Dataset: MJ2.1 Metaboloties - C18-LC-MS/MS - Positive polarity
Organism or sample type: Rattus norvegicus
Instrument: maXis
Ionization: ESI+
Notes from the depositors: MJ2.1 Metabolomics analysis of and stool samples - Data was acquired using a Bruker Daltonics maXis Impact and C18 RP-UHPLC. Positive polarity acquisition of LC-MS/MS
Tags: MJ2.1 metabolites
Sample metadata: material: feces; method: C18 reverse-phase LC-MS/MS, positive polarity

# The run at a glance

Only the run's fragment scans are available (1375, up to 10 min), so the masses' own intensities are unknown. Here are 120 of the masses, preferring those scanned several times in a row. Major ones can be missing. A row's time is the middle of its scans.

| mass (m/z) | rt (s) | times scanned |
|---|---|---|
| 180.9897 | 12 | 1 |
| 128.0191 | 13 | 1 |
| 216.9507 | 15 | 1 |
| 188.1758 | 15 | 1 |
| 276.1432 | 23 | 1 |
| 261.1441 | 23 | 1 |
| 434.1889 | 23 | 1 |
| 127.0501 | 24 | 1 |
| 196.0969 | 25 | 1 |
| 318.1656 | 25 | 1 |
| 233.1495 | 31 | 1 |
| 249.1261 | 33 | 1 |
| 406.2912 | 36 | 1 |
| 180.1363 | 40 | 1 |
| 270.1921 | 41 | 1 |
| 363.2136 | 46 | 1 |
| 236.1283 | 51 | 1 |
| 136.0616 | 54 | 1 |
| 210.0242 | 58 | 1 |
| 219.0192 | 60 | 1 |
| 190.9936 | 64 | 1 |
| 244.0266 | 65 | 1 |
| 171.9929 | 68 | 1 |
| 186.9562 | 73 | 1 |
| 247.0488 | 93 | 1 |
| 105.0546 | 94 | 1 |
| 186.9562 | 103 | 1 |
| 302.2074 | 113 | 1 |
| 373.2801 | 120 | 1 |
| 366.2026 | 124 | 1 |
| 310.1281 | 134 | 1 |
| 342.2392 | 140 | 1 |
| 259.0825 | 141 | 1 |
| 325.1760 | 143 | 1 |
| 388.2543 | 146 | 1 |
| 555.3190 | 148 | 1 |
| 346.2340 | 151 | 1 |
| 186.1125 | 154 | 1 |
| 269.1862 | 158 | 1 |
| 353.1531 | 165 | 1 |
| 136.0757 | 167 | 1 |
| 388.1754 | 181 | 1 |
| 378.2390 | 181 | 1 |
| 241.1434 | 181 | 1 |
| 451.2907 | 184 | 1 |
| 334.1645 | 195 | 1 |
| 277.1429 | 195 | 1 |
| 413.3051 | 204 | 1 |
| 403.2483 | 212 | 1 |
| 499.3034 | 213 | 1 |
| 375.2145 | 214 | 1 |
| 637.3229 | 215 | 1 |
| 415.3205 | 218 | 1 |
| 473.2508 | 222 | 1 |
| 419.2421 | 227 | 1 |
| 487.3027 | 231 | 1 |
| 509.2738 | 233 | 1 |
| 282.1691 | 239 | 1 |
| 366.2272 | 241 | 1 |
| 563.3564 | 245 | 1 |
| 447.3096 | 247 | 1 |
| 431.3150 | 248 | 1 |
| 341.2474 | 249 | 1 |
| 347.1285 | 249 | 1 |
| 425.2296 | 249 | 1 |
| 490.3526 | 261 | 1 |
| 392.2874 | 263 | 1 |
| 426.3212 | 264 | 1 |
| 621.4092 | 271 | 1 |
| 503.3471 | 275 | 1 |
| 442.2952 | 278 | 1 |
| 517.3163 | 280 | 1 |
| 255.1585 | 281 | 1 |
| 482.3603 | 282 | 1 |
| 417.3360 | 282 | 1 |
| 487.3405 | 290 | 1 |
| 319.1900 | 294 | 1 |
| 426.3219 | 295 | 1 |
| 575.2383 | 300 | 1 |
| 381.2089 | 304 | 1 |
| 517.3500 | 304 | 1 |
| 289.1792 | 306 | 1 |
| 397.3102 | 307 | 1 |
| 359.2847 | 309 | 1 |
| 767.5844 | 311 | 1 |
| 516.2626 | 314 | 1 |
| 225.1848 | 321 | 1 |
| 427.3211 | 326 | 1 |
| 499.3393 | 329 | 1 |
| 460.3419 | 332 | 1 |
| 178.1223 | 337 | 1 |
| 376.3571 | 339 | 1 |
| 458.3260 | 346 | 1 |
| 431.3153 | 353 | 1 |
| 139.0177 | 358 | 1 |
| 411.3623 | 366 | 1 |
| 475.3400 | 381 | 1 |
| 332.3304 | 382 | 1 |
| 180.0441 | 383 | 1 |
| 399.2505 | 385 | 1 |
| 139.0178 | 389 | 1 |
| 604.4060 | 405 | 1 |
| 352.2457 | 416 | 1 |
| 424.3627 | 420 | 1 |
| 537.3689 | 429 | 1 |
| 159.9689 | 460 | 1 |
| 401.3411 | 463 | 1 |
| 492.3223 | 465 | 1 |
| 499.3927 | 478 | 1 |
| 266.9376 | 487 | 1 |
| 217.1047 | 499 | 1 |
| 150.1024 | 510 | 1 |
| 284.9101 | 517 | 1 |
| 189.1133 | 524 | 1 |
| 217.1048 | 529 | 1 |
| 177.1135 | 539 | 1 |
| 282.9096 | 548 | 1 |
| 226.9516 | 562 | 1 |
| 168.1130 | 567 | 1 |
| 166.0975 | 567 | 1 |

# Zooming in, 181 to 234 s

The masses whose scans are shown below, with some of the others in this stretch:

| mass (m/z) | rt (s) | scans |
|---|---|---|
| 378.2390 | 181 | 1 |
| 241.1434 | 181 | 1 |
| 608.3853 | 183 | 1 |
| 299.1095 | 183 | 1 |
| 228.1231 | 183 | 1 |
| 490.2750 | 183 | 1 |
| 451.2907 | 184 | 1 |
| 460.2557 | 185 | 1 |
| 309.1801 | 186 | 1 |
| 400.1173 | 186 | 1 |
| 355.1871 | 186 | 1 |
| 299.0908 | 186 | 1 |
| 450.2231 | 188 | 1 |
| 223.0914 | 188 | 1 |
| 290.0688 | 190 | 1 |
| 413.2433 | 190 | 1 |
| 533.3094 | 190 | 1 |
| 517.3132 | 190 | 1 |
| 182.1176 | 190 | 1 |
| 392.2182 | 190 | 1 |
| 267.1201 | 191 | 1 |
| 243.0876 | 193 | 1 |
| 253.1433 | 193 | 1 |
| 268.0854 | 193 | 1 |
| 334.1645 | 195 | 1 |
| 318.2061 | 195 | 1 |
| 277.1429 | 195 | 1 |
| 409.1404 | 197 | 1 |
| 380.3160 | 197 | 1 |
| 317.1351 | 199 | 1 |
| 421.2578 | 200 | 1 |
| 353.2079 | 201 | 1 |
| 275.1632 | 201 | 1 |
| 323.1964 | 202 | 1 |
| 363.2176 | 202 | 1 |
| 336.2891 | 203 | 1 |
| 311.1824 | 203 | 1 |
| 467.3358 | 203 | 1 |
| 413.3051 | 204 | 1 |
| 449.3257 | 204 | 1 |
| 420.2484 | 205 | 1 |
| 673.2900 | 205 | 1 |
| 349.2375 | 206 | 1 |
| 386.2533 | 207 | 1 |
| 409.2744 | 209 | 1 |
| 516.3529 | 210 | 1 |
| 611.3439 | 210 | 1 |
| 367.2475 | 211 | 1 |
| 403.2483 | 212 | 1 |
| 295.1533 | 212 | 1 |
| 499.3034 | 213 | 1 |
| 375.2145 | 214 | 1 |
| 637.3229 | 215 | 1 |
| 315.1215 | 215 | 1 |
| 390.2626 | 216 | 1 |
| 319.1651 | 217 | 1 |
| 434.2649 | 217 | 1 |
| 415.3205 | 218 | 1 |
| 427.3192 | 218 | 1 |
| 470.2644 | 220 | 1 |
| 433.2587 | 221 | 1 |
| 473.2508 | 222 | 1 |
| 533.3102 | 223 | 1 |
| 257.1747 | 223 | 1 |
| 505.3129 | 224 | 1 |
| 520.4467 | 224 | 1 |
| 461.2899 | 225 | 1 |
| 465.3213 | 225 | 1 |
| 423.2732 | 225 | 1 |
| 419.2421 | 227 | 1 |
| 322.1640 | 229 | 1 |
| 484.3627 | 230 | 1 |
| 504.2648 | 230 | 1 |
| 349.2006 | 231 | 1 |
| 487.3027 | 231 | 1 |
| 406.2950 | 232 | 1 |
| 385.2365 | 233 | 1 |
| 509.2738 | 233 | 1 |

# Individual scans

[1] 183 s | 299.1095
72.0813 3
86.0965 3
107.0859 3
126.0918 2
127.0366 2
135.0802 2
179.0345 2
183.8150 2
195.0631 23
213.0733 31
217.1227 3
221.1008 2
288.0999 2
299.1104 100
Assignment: [M+Na]+ of C12H20O7; best candidate, uncertain: 3R-[3R-(3R-Hydroxybutyryloxy)-butyryloxy)buteric acid, CC(O)CC(=O)OC(C)CC(=O)OC(C)CC(=O)O.
Peaks:
  299.1104 C12H20NaO7+ (precursor)
  213.0733 C8H14NaO5+ (C4H6O2 lost)
  195.0631 C8H12NaO4+
  179.0345 C9H7O4+
  135.0802 C9H11O+
  127.0366 C4H8NaO3+
  107.0859 C8H11+
Structure candidates for C12H20O7 [M+Na]+, most likely first:
  3R-[3R-(3R-Hydroxybutyryloxy)-butyryloxy)buteric acid, CC(O)CC(=O)OC(C)CC(=O)OC(C)CC(=O)O: 0.67
  something else: 0.33

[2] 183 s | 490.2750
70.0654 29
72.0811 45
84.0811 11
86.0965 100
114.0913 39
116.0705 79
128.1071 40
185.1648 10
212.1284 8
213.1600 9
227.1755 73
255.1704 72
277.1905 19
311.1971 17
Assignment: Likely formula C22H39N3O9 ([M+H]+, ion C22H40N3O9+). Class: Carboxylic acids and derivatives.
Peaks:
  311.1971 C16H27N2O4+
  277.1905 C16H25N2O2+
  255.1704 C13H23N2O3+
  227.1755 C12H23N2O2+
  213.1600 C11H21N2O2+
  212.1284 C11H18NO3+
  185.1648 C10H21N2O+
  128.1071 C7H14NO+
  116.0705 C5H10NO2+
  114.0913 C6H12NO+
  86.0965 C5H12N+
  84.0811 C5H10N+
  72.0811 C4H10N+
  70.0654 C4H8N+

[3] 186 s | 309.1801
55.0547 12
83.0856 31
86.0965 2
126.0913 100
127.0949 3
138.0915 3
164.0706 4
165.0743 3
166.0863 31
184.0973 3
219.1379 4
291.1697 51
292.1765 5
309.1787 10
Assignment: Tentative composition C16H25N2O4+. This spectrum alone may not be enough to confirm it.
Peaks:
  309.1787 C16H25N2O4+ (precursor)
  291.1697 C16H23N2O3+ (H2O lost)
  166.0863 C9H12NO2+
  126.0913 C7H12NO+
  83.0856 C6H11+
  55.0547 C4H7+

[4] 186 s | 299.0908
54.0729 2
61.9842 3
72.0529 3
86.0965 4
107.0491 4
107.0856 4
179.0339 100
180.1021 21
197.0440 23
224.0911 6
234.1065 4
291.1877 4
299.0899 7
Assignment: Composition C17H15O5+; not identified further.
Peaks:
  299.0899 C17H15O5+ (precursor)
  197.0440 C9H9O5+
  179.0339 C9H7O4+

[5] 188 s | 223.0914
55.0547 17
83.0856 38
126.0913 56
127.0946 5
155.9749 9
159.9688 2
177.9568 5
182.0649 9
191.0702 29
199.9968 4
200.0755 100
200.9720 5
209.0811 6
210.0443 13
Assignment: Fragments with one fitting formula: 83.0856 C6H11+, 55.0547 C4H7+. No formula scored well. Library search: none.

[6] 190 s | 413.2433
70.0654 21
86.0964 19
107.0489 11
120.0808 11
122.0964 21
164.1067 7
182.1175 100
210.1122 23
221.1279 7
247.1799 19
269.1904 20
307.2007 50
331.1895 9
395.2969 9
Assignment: Composition C24H33N2O4+; not identified further.
Peaks:
  331.1895 C20H27O4+ (C4H6N2 lost)
  307.2007 C17H27N2O3+
  269.1904 C19H25O+
  247.1799 C15H23N2O+
  221.1279 C12H17N2O2+
  210.1122 C11H16NO3+
  182.1175 C10H16NO2+
  164.1067 C10H14NO+
  122.0964 C8H12N+
  120.0808 C8H10N+
  107.0489 C7H7O+
  86.0964 C5H12N+
  70.0654 C4H8N+

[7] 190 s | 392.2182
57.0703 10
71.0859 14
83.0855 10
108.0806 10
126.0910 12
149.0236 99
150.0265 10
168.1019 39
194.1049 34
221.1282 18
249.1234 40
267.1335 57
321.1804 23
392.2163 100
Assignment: Tentative composition C20H30N3O5+.
Peaks:
  392.2163 C20H30N3O5+ (precursor)
  321.1804 C17H25N2O4+ (C3H5NO lost)
  267.1335 C13H19N2O4+
  249.1234 C13H17N2O3+
  221.1282 C12H17N2O2+
  194.1049 C10H14N2O2+•
  168.1019 C9H14NO2+
  149.0236 C8H5O3+
  126.0910 C7H12NO+
  108.0806 C7H10N+
  83.0855 C6H11+
  71.0859 C5H11+
  57.0703 C4H9+

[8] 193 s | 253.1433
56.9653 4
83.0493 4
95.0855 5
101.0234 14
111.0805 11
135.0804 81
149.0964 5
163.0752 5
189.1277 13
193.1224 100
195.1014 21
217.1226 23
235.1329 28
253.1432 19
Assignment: Likely formula C14H20O4 ([M+H]+, ion C14H21O4+).
Peaks:
  253.1432 C14H21O4+ (precursor)
  235.1329 C14H19O3+ (H2O lost)
  217.1226 C14H17O2+ (2 H2O lost)
  195.1014 C11H15O3+ (C3H6O lost)
  193.1224 C12H17O2+ (C2H4O2 lost)
  189.1277 C13H17O+ (CH2O2 + H2O lost)
  163.0752 C10H11O2+ (C4H10O2 lost)
  149.0964 C10H13O+
  135.0804 C9H11O+
  111.0805 C7H11O+
  101.0234 C4H5O3+
  95.0855 C7H11+
  83.0493 C5H7O+

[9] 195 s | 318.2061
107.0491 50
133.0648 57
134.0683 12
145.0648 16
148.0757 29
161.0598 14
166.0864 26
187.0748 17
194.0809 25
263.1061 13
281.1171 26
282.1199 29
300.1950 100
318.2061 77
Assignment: Tentative composition C19H28NO3+.
Peaks:
  318.2061 C19H28NO3+ (precursor)
  300.1950 C19H26NO2+ (H2O lost)
  194.0809 C10H12NO3+
  187.0748 C12H11O2+
  166.0864 C9H12NO2+
  161.0598 C10H9O2+
  148.0757 C9H10NO+
  145.0648 C10H9O+
  133.0648 C9H9O+
  107.0491 C7H7O+

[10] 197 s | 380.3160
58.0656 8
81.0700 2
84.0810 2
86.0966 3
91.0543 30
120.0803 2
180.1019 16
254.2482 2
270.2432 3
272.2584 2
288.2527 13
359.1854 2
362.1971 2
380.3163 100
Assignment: Composition C23H42NO3+; not identified further.
Peaks:
  380.3163 C23H42NO3+ (precursor)
  288.2527 C16H34NO3+ (C7H8 lost)
  272.2584 C16H34NO2+
  270.2432 C16H32NO2+
  254.2482 C16H32NO+
  180.1019 C10H14NO2+
  120.0803 C8H10N+
  91.0543 C7H7+
  86.0966 C5H12N+
  84.0810 C5H10N+
  81.0700 C6H9+
  58.0656 C3H8N+

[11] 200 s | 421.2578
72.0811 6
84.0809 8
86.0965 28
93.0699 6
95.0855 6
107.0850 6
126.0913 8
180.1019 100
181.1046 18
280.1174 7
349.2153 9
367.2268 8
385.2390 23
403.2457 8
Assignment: Fragments with one fitting formula: 126.0913 C7H12NO+, 107.0850 C8H11+, 95.0855 C7H11+, 93.0699 C7H9+, 86.0965 C5H12N+, 84.0809 C5H10N+, 72.0811 C4H10N+. Often a marker: 86.0965 (leucine or isoleucine immonium); isomers are possible. No formula scored well. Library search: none.

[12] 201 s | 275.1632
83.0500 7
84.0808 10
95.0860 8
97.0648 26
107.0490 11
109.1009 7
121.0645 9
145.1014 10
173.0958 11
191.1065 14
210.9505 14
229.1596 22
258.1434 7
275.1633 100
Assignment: Fragments with one fitting formula: 145.1014 C11H13+, 109.1009 C8H13+, 107.0490 C7H7O+, 97.0648 C6H9O+, 95.0860 C7H11+, 84.0808 C5H10N+. Often a marker: 84.0808 (lysine or pipecolate immonium); isomers are possible. No formula scored well. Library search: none.

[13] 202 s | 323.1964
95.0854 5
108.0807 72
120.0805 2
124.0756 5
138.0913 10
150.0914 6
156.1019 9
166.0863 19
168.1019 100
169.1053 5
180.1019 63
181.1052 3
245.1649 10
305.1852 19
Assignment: Tentative composition C17H27N2O4+.
Peaks:
  305.1852 C17H25N2O3+ (H2O lost)
  245.1649 C15H21N2O+ (C2H6O3 lost)
  180.1019 C10H14NO2+
  168.1019 C9H14NO2+
  166.0863 C9H12NO2+
  156.1019 C8H14NO2+
  150.0914 C9H12NO+
  138.0913 C8H12NO+
  124.0756 C7H10NO+
  108.0807 C7H10N+
  95.0854 C7H11+

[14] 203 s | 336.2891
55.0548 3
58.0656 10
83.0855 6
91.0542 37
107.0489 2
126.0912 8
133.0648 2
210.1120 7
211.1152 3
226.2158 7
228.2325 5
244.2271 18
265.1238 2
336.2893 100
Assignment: Likely formula C21H38NO2 ([M]+, ion C21H38NO2+). Class: Benzene and substituted derivatives.
Peaks:
  336.2893 C21H38NO2+ (precursor)
  244.2271 C14H30NO2+ (C7H8 lost)
  228.2325 C14H30NO+
  226.2158 C14H28NO+
  133.0648 C9H9O+
  126.0912 C7H12NO+
  107.0489 C7H7O+
  91.0542 C7H7+
  83.0855 C6H11+
  58.0656 C3H8N+
  55.0548 C4H7+
Structure candidates for C21H38NO2 [M]+, most likely first:
  C[N+](C)(CCCCCCCCCCC(O)CO)Cc1ccccc1 (in silico): 0.19
  something else: 0.81

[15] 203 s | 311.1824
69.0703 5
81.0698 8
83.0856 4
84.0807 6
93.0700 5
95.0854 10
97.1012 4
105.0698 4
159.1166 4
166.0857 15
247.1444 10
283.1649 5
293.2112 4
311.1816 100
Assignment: Fragments with one fitting formula: 159.1166 C12H15+, 105.0698 C8H9+, 97.1012 C7H13+, 95.0854 C7H11+, 93.0700 C7H9+, 84.0807 C5H10N+, 83.0856 C6H11+, 81.0698 C6H9+, 69.0703 C5H9+. Often a marker: 84.0807 (lysine or pipecolate immonium); isomers are possible. No formula scored well. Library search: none.

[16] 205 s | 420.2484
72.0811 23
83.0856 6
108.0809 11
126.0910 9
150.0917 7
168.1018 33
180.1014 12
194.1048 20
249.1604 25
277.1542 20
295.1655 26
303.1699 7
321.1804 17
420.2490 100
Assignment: Composition C22H34N3O5+; not identified further.
Peaks:
  420.2490 C22H34N3O5+ (precursor)
  321.1804 C17H25N2O4+ (C5H9NO lost)
  303.1699 C17H23N2O3+
  295.1655 C15H23N2O4+
  277.1542 C15H21N2O3+
  249.1604 C14H21N2O2+
  194.1048 C10H14N2O2+•
  180.1014 C10H14NO2+
  168.1018 C9H14NO2+
  150.0917 C9H12NO+
  126.0910 C7H12NO+
  108.0809 C7H10N+
  83.0856 C6H11+
  72.0811 C4H10N+

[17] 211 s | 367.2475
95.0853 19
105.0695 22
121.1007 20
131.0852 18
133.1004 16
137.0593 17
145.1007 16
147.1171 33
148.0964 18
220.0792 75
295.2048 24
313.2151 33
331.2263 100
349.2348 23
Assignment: Likely formula C21H34O5 ([M+H]+, ion C21H35O5+). Class: Steroids and steroid derivatives.
Peaks:
  331.2263 C21H31O3+ (2 H2O lost)
  313.2151 C21H29O2+ (3 H2O lost)
  295.2048 C21H27O+
  147.1171 C11H15+
  145.1007 C11H13+
  137.0593 C8H9O2+
  133.1004 C10H13+
  131.0852 C10H11+
  121.1007 C9H13+
  105.0695 C8H9+
  95.0853 C7H11+
Structure candidates for C21H34O5 [M+H]+, most likely first:
  Cortolone, CC12CCC(O)CC1CCC1C2C(=O)CC2(C)C1CCC2(O)C(O)CO: 0.19
  CC12CC(=O)C3C(CCC4C(O)C(O)CCC43C)C1CCC2C(O)CO (in silico): 0.03
  something else: 0.78

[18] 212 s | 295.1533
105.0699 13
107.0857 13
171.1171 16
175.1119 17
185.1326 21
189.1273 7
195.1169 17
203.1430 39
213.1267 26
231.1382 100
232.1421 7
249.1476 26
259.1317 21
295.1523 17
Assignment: Tentative composition C16H23O5+. Another ion of the same compound would help confirm this.
Peaks:
  295.1523 C16H23O5+ (precursor)
  249.1476 C15H21O3+ (CH2O2 lost)
  231.1382 C15H19O2+ (CH2O2 + H2O lost)
  213.1267 C15H17O+
  203.1430 C14H19O+ (C2H4O4 lost)
  195.1169 C15H15+
  189.1273 C13H17O+
  185.1326 C14H17+
  175.1119 C12H15O+
  171.1171 C13H15+
  107.0857 C8H11+
  105.0699 C8H9+

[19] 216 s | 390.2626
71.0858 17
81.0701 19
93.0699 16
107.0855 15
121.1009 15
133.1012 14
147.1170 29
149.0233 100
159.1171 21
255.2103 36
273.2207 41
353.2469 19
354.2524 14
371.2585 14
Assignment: Composition C23H36NO4+; not identified further.
Peaks:
  273.2207 C19H29O+
  255.2103 C19H27+
  159.1171 C12H15+
  149.0233 C8H5O3+
  147.1170 C11H15+
  133.1012 C10H13+
  121.1009 C9H13+
  107.0855 C8H11+
  93.0699 C7H9+
  81.0701 C6H9+
  71.0858 C5H11+

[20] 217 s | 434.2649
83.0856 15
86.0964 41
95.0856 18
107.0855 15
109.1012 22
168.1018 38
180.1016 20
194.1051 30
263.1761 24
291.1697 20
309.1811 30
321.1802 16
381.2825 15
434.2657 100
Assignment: Composition C23H36N3O5+; not identified further.
Peaks:
  434.2657 C23H36N3O5+ (precursor)
  321.1802 C17H25N2O4+
  309.1811 C16H25N2O4+
  291.1697 C16H23N2O3+
  263.1761 C15H23N2O2+
  194.1051 C10H14N2O2+•
  180.1016 C10H14NO2+
  168.1018 C9H14NO2+
  109.1012 C8H13+
  107.0855 C8H11+
  95.0856 C7H11+
  86.0964 C5H12N+
  83.0856 C6H11+

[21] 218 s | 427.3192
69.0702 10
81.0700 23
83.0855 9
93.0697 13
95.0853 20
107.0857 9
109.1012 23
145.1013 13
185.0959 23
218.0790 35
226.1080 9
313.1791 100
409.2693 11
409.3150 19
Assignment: Tentative composition C28H43O3+. A better scan would help confirm this.
Peaks:
  313.1791 C20H25O3+
  185.0959 C13H13O+
  145.1013 C11H13+
  109.1012 C8H13+
  107.0857 C8H11+
  95.0853 C7H11+
  93.0697 C7H9+
  83.0855 C6H11+
  81.0700 C6H9+
  69.0702 C5H9+
Structure candidates for C28H42O3 [M+H]+, most likely first:
  5,8-Epidioxyergosta-6,9(11),22-trien-3-ol, CC(C)C(C)C=CC(C)C1CCC2C34C=CC5(CC(O)CCC5(C)C3=CCC12C)OO4: 0.25
  C=C(CCC(C)C1CCC2C34C=CC5(CC(O)CCC5(C)C3=CCC12C)OO4)C(C)C: 0.03
  something else: 0.72

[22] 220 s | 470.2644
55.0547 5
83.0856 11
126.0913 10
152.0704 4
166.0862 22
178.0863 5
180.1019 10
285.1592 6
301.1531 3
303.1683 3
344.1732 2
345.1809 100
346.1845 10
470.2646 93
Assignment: Composition C26H36N3O5+; not identified further. May be an in-source fragment.
Peaks:
  470.2646 C26H36N3O5+ (precursor)
  345.1809 C19H25N2O4+
  285.1592 C17H21N2O2+
  180.1019 C10H14NO2+
  178.0863 C10H12NO2+
  166.0862 C9H12NO2+
  152.0704 C8H10NO2+
  126.0913 C7H12NO+
  83.0856 C6H11+
  55.0547 C4H7+

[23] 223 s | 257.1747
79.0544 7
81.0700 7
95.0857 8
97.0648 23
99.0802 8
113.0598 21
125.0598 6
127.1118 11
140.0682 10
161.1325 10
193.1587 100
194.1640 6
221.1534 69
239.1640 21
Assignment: Composition C14H25O4+; not identified further.
Peaks:
  239.1640 C14H23O3+ (H2O lost)
  221.1534 C14H21O2+ (2 H2O lost)
  193.1587 C13H21O+ (CH2O2 + H2O lost)
  161.1325 C12H17+
  127.1118 C8H15O+
  125.0598 C7H9O2+
  113.0598 C6H9O2+
  99.0802 C6H11O+
  97.0648 C6H9O+
  95.0857 C7H11+
  81.0700 C6H9+
  79.0544 C6H7+

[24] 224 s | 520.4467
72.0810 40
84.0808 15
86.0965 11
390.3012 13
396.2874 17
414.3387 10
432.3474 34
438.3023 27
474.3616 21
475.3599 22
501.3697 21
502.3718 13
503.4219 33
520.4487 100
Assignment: Composition C31H58N3O3+; not identified further.
Peaks:
  520.4487 C31H58N3O3+ (precursor)
  503.4219 C31H55N2O3+ (NH3 lost)
  432.3474 C27H46NO3+ (C4H12N2 lost)
  390.3012 C24H40NO3+
  86.0965 C5H12N+
  84.0808 C5H10N+
  72.0810 C4H10N+

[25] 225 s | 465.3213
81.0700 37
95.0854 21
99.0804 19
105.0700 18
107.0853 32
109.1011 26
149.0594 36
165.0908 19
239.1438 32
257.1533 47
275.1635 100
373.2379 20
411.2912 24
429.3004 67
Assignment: Composition C27H45O6+; not identified further. Class: Steroids and steroid derivatives.
Peaks:
  429.3004 C27H41O4+ (2 H2O lost)
  411.2912 C27H39O3+ (3 H2O lost)
  275.1635 C17H23O3+
  239.1438 C17H19O+
  165.0908 C10H13O2+
  149.0594 C9H9O2+
  109.1011 C8H13+
  107.0853 C8H11+
  105.0700 C8H9+
  99.0804 C6H11O+
  95.0854 C7H11+
  81.0700 C6H9+

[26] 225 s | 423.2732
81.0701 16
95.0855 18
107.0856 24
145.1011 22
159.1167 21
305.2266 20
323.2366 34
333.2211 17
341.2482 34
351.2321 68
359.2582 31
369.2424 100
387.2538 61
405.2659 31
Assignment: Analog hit: 3a-7,12-diketo-cholanic-acid | CC(CCC(=O)O)C1CCC2C3C(=O)CC4CC(O)CCC4(C)C3CC(=O)C12C | [M+H]+ | delta +18.0106 | +H2O. Ion formula C24H39O6+. Suggests water added: a hydrated form, or a less dehydrated ion of the same compound. The link is tentative.
Peaks:
  387.2538 C24H35O4+ (2 H2O lost)
  369.2424 C24H33O3+ (3 H2O lost)
  359.2582 C23H35O3+ (CH2O2 + H2O lost)
  351.2321 C24H31O2+
  341.2482 C23H33O2+
  333.2211 C24H29O+
  323.2366 C23H31O+
  305.2266 C23H29+
  159.1167 C12H15+
  145.1011 C11H13+
  107.0856 C8H11+
  95.0855 C7H11+

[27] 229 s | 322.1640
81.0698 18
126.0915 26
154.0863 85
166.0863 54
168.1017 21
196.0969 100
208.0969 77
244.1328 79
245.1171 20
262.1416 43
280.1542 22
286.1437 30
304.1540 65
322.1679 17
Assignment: Likely formula C17H23NO5 ([M+H]+, ion C17H24NO5+).
Peaks:
  322.1679 C17H24NO5+ (precursor)
  304.1540 C17H22NO4+ (H2O lost)
  286.1437 C17H20NO3+ (2 H2O lost)
  280.1542 C15H22NO4+ (C2H2O lost)
  245.1171 C15H17O3+ (C2H7NO2 lost)
  244.1328 C15H18NO2+ (C2H6O3 lost)
  208.0969 C11H14NO3+
  196.0969 C10H14NO3+
  168.1017 C9H14NO2+
  166.0863 C9H12NO2+
  154.0863 C8H12NO2+
  126.0915 C7H12NO+
  81.0698 C6H9+

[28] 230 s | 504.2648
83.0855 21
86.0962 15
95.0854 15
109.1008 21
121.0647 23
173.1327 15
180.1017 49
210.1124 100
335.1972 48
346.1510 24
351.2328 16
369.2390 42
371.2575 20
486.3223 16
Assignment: Fragments with one fitting formula: 173.1327 C13H17+, 121.0647 C8H9O+, 109.1008 C8H13+, 95.0854 C7H11+, 86.0962 C5H12N+, 83.0855 C6H11+. Often a marker: 86.0962 (leucine or isoleucine immonium); isomers are possible. No formula scored well. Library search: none.

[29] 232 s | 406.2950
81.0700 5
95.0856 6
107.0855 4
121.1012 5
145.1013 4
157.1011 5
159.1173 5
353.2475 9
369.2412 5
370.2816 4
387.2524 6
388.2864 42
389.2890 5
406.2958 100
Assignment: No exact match. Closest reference: a known compound, COC(=O)CCC(C)C1CCC2C3CC(=O)C4CC(O)CCC4(C)C3CCC12C ([M+H]+ 405.2999), shifted by +0.9952 (+N -CH). Likely C24H39NO4, observed as [M+H]+. The scaffold is a hypothesis.
Peaks:
  406.2958 C24H40NO4+ (precursor)
  388.2864 C24H38NO3+ (H2O lost)
  159.1173 C12H15+
  157.1011 C12H13+
  145.1013 C11H13+
  121.1012 C9H13+
  107.0855 C8H11+
  95.0856 C7H11+
  81.0700 C6H9+

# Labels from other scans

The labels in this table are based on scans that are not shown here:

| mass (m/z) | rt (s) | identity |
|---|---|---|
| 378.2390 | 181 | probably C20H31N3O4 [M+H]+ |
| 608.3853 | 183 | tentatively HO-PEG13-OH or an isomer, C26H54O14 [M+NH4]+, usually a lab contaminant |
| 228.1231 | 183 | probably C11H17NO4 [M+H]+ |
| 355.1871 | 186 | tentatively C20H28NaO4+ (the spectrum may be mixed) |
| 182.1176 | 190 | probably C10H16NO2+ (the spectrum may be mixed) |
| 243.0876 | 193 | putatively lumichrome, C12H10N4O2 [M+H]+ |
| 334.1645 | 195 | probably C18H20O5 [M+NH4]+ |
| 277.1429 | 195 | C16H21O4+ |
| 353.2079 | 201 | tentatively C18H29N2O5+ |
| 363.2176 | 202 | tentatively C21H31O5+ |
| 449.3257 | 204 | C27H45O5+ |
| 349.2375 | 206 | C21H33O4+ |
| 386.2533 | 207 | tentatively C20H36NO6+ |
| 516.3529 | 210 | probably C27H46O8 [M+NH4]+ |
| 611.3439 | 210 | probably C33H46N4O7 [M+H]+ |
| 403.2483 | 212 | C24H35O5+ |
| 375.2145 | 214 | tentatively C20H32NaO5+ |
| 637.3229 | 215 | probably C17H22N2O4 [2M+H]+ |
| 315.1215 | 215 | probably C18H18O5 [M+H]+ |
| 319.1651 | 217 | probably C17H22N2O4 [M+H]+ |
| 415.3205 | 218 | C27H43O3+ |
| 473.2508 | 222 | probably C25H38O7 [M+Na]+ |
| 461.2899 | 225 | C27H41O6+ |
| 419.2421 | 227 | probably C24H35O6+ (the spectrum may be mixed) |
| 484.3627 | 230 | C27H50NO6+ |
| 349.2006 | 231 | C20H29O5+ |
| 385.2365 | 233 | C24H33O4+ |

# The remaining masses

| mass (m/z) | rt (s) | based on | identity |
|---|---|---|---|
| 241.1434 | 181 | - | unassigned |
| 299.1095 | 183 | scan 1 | tentatively 3R-[3R-(3R-Hydroxybutyryloxy)-butyryloxy)buteric acid, C12H20O7 [M+Na]+ |
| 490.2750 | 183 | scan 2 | probably C22H39N3O9 [M+H]+ |
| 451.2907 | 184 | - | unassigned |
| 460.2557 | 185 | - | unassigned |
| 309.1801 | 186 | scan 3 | tentatively C16H25N2O4+ |
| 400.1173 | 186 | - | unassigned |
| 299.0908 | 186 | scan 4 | C17H15O5+ |
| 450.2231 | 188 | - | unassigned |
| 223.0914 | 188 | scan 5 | unassigned |
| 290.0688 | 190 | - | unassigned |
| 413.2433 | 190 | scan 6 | C24H33N2O4+ |
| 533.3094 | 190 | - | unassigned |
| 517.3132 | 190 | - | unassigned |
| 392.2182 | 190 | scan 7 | tentatively C20H30N3O5+ |
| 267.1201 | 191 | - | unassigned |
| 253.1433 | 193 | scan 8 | probably C14H20O4 [M+H]+ |
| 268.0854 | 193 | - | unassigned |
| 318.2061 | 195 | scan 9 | tentatively C19H28NO3+ |
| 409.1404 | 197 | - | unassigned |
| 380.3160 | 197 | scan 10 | C23H42NO3+ |
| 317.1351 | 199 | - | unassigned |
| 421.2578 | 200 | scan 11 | unassigned |
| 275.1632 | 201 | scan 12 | unassigned |
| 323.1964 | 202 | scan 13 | tentatively C17H27N2O4+ |
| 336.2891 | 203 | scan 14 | probably C21H38NO2 [M]+ |
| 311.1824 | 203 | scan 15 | unassigned |
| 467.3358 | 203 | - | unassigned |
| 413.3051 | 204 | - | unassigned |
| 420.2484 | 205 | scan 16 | C22H34N3O5+ |
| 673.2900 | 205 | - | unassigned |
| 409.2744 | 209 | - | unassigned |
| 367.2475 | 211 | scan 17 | probably C21H34O5 [M+H]+ |
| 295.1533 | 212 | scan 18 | tentatively C16H23O5+ |
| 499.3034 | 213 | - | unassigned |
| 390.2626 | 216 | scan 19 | C23H36NO4+ |
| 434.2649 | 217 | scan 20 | C23H36N3O5+ |
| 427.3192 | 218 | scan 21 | tentatively C28H43O3+ |
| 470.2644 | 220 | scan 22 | probably C26H36N3O5+ |
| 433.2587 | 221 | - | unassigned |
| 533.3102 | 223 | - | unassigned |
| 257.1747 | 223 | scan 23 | C14H25O4+ |
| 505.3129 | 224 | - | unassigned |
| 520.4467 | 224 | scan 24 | C31H58N3O3+ |
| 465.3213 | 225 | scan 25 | C27H45O6+ |
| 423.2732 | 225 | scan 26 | C24H39O6+ |
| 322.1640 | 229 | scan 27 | probably C17H23NO5 [M+H]+ |
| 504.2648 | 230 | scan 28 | unassigned |
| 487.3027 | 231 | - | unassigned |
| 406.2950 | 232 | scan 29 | probably C24H39NO4 [M+H]+ |
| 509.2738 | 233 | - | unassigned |